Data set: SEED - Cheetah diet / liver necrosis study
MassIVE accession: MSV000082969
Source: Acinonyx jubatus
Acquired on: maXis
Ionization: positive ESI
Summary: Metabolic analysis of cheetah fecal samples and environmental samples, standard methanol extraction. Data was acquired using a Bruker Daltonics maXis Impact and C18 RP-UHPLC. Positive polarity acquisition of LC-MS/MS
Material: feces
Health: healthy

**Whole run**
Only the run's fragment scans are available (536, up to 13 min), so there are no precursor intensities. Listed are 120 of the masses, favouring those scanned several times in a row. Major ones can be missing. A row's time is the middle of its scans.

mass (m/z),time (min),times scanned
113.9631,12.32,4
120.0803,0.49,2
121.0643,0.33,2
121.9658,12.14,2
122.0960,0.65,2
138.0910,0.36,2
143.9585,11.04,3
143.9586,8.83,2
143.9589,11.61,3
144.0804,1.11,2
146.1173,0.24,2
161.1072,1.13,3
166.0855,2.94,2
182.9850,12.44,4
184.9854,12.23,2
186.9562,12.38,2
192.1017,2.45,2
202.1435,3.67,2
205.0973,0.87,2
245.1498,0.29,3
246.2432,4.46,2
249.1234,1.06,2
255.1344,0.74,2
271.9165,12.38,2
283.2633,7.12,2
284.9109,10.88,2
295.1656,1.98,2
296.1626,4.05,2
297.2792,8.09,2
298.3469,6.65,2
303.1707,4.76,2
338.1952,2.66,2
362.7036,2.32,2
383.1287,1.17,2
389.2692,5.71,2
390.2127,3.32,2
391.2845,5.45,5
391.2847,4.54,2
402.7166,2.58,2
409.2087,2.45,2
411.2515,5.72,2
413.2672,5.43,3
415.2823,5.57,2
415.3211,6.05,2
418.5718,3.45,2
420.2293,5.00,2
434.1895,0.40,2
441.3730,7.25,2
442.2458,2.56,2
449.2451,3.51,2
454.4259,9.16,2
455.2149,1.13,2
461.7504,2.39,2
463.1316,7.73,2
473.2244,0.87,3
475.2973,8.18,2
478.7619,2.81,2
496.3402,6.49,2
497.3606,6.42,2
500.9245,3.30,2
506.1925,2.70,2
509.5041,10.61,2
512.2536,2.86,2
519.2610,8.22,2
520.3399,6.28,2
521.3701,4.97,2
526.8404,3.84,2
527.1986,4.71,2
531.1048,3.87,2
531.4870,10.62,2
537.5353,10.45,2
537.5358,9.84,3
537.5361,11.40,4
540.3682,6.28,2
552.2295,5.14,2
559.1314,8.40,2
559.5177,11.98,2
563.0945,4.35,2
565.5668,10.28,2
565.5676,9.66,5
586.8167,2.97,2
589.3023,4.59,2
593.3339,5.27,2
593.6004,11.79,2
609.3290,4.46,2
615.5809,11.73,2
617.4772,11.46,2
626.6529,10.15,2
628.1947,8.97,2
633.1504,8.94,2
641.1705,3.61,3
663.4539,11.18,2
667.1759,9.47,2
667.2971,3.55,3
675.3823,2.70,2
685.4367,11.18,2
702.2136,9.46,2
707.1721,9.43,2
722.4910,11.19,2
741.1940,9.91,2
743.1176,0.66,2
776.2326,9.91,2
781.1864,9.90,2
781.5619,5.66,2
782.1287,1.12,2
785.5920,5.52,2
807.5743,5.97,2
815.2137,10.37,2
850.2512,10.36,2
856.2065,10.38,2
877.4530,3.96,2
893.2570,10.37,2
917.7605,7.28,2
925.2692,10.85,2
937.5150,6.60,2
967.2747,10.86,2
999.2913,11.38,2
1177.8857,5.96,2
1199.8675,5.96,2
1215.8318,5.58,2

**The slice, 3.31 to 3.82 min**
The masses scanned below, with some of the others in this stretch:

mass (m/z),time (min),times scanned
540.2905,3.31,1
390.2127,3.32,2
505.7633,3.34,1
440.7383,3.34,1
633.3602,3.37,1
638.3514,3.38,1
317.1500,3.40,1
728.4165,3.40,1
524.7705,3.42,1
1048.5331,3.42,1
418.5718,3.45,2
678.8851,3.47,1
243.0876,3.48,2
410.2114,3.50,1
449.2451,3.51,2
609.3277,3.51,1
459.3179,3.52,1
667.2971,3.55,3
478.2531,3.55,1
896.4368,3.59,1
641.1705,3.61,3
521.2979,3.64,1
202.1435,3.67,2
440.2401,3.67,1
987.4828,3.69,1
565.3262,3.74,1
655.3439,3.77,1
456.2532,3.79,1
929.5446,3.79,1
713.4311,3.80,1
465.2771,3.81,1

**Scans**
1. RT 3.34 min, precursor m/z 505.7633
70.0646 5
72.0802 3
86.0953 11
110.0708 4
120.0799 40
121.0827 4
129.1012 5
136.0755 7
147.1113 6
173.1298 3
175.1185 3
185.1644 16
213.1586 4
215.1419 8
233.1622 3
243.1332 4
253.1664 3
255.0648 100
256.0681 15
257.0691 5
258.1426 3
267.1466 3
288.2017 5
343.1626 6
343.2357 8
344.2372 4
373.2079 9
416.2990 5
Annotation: By mass alone: 136.0755 C8H10NO+, 120.0799 C8H10N+. No formula scored well. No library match.

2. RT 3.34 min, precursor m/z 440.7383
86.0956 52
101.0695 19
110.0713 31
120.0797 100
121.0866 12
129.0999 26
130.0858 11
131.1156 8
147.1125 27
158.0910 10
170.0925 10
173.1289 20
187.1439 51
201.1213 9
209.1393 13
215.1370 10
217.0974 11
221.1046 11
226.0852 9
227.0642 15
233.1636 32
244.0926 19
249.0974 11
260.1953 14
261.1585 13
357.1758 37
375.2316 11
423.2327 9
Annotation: By mass alone: 147.1125 C6H15N2O2+, 130.0858 C6H12NO2+, 110.0713 C5H8N3+. No formula scored well. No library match.

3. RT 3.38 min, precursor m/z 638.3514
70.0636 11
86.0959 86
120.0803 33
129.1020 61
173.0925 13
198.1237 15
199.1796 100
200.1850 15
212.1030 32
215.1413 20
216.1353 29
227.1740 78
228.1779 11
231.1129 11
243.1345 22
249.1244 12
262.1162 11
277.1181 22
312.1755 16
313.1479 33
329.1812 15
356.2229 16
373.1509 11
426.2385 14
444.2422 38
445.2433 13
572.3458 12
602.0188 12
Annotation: By mass alone: 129.1020 C6H13N2O+, 120.0803 C8H10N+, 86.0959 C5H12N+. No formula scored well. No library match.

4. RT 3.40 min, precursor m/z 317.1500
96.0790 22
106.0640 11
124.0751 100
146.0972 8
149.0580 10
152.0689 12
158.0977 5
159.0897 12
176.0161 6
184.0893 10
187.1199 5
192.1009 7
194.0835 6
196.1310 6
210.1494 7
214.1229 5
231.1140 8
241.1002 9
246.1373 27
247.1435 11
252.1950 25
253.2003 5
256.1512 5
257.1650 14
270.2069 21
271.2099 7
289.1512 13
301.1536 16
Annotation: Tentative composition C17H21N2O4+.

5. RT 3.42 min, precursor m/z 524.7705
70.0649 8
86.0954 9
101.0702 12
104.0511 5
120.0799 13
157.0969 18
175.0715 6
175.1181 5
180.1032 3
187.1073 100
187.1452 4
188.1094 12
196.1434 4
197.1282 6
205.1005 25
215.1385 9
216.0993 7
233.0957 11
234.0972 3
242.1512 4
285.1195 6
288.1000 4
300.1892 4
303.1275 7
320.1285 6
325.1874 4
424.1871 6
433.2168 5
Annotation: By mass alone: 157.0969 C7H13N2O2+, 101.0702 C4H9N2O+, 70.0649 C4H8N+. No formula scored well. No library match.

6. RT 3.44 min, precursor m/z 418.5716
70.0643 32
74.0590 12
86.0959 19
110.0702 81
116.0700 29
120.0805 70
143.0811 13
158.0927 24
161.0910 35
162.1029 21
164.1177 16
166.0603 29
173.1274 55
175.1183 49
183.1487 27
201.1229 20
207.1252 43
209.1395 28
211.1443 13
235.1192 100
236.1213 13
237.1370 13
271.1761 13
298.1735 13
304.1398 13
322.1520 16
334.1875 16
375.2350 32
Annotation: By mass alone: 164.1177 C9H14N3+, 143.0811 C6H11N2O2+, 120.0805 C8H10N+, 116.0700 C5H10NO2+, 86.0959 C5H12N+. No formula scored well. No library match.

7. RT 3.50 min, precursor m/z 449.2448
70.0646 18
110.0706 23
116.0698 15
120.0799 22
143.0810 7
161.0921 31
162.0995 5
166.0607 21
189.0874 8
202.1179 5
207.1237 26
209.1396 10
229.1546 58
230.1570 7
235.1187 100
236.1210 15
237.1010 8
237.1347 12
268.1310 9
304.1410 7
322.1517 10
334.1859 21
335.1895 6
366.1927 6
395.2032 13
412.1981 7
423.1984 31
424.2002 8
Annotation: Likely magnesium adduct ion: MgC17H37N4O8+. Confidence 0.81.

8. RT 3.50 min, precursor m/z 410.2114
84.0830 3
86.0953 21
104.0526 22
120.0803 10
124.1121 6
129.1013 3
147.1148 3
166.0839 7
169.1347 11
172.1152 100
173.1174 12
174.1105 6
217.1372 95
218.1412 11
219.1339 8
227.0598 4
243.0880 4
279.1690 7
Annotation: C20H32N3O4S+; most likely C20H31N3O4S as [M+H]+. No structure assigned. Confidence 0.99.
Peak formulas, by exact mass:
m/z 86.0953 C5H12N+
m/z 104.0526 C4H10NS+
m/z 120.0803 C8H10N+
m/z 124.1121 C8H14N+
m/z 172.1152 C9H18NS+
m/z 217.1372 C10H21N2OS+
m/z 219.1339 C9H19N2O4+
m/z 279.1690 C15H23N2O3+

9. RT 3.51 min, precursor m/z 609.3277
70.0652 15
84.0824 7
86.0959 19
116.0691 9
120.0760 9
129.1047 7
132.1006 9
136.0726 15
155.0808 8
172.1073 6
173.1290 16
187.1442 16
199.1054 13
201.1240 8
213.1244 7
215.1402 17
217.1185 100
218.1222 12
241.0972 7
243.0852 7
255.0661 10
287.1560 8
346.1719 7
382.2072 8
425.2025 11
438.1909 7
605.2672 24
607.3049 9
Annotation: By mass alone: 172.1073 C7H14N3O2+, 155.0808 C7H11N2O2+, 86.0959 C5H12N+, 70.0652 C4H8N+. No formula scored well. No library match.

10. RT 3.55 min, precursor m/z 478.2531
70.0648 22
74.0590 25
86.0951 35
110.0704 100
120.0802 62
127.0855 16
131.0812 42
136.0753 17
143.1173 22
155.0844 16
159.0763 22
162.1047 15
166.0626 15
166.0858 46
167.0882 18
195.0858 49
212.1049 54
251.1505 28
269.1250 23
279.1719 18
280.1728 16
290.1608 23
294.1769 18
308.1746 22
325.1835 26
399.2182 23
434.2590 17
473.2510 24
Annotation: By mass alone: 159.0763 C6H11N2O3+, 143.1173 C7H15N2O+, 136.0753 C8H10NO+, 131.0812 C5H11N2O2+, 120.0802 C8H10N+, 110.0704 C5H8N3+, 70.0648 C4H8N+. No formula scored well. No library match.

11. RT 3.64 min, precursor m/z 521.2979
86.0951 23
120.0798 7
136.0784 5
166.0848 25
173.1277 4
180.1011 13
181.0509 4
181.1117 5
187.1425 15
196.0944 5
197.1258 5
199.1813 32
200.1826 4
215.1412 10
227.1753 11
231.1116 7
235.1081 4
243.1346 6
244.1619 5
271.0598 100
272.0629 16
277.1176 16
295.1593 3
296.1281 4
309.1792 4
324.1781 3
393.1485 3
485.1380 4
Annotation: C26H41N4O7+; most likely C26H40N4O7 as [M+H]+. No structure assigned. This scan alone may not settle the call. Confidence 0.84.
Peak formulas, by exact mass:
m/z 120.0798 C8H10N+
m/z 166.0848 C7H10N4O+•
m/z 180.1011 C10H14NO2+
m/z 215.1412 C13H17N3+•
m/z 227.1753 C12H23N2O2+
m/z 231.1116 C13H15N2O2+
m/z 235.1081 C12H15N2O3+
m/z 277.1176 C14H17N2O4+
Ranked candidates for C26H40N4O7 [M+H]+:
CCC(C)C(N)C(=O)NC(C(=O)NC(CCC(=O)O)C(=O)NC(Cc1ccccc1)C(=O)O)C(C)CC (in silico): 9%
CCC(C)C(N)C(=O)NC(CC(C)C)C(=O)NC(CCC(=O)O)C(=O)NC(Cc1ccccc1)C(=O)O (in silico): 3%
CCC(C)C(NC(=O)C(N)CC(C)C)C(=O)NC(CCC(=O)O)C(=O)NC(Cc1ccccc1)C(=O)O (in silico): 3%
none of these: 85%

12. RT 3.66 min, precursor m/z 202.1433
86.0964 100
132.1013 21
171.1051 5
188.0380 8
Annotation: C10H20NO3+; most likely C10H19NO3 as [M+H]+. No structure assigned. Confidence 0.90.
Peak formulas, by exact mass:
m/z 86.0964 C5H12N+
m/z 132.1013 C6H14NO2+
Ranked candidates for C10H19NO3 [M+H]+:
C4:0 N-Acyl Leucine, CCCC(=O)NC(CC(C)C)C(=O)O: 35%
N-butyryl-isoleucine, CCCC(=O)NC(C(=O)O)C(C)CC: 19%
3-methyl-2-(2-methylpropanoylamino)pentanoic acid, CCC(C)C(NC(=O)C(C)C)C(=O)O: 9%
2-(butanoylamino)hexanoic acid, CCCCC(NC(=O)CCC)C(=O)O: 3%
none of these: 34%

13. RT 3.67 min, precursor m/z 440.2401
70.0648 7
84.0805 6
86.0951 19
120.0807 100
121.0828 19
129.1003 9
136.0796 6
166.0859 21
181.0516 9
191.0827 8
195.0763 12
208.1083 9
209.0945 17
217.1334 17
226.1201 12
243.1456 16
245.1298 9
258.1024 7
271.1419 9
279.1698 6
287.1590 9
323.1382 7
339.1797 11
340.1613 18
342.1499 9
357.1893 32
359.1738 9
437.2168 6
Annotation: By mass alone: 120.0807 C8H10N+, 84.0805 C5H10N+, 70.0648 C4H8N+. No formula scored well. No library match.

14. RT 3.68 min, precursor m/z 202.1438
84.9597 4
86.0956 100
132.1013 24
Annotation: C10H20NO3+; most likely C10H19NO3 as [M+H]+. No structure assigned. Confidence 0.99. Class: Carboxylic acids and derivatives.
Peak formulas, by exact mass:
m/z 86.0956 C5H12N+
m/z 132.1013 C6H14NO2+

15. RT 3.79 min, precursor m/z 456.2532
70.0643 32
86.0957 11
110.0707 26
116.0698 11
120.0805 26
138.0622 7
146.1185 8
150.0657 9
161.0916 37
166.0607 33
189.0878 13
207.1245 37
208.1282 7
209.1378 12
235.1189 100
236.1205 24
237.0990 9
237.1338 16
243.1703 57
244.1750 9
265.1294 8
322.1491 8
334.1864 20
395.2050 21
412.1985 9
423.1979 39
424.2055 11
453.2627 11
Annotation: By mass alone: 161.0916 C6H13N2O3+, 120.0805 C8H10N+, 116.0698 C5H10NO2+, 110.0707 C5H8N3+, 86.0957 C5H12N+. No formula scored well. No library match.

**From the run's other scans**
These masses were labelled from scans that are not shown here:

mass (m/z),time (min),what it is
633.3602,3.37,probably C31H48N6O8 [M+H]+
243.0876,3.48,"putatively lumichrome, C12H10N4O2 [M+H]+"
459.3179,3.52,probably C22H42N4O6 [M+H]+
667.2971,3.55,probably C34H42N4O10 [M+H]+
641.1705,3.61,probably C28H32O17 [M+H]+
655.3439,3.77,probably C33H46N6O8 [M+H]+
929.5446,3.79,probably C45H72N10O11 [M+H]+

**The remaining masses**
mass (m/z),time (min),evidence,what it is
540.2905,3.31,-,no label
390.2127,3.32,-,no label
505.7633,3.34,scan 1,no label
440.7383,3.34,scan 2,no label
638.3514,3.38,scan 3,no label
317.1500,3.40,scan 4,tentatively C17H21N2O4+
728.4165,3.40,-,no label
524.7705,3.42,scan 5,no label
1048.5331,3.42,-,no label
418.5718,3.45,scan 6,no label
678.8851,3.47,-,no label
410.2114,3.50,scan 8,probably C20H31N3O4S [M+H]+
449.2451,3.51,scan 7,probably a magnesium adduct ion
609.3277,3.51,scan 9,no label
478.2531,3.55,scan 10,no label
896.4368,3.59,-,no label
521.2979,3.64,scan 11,probably C26H40N4O7 [M+H]+
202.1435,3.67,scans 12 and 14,probably C10H19NO3 [M+H]+
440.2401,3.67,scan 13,no label
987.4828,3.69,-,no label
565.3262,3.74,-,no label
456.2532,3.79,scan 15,no label
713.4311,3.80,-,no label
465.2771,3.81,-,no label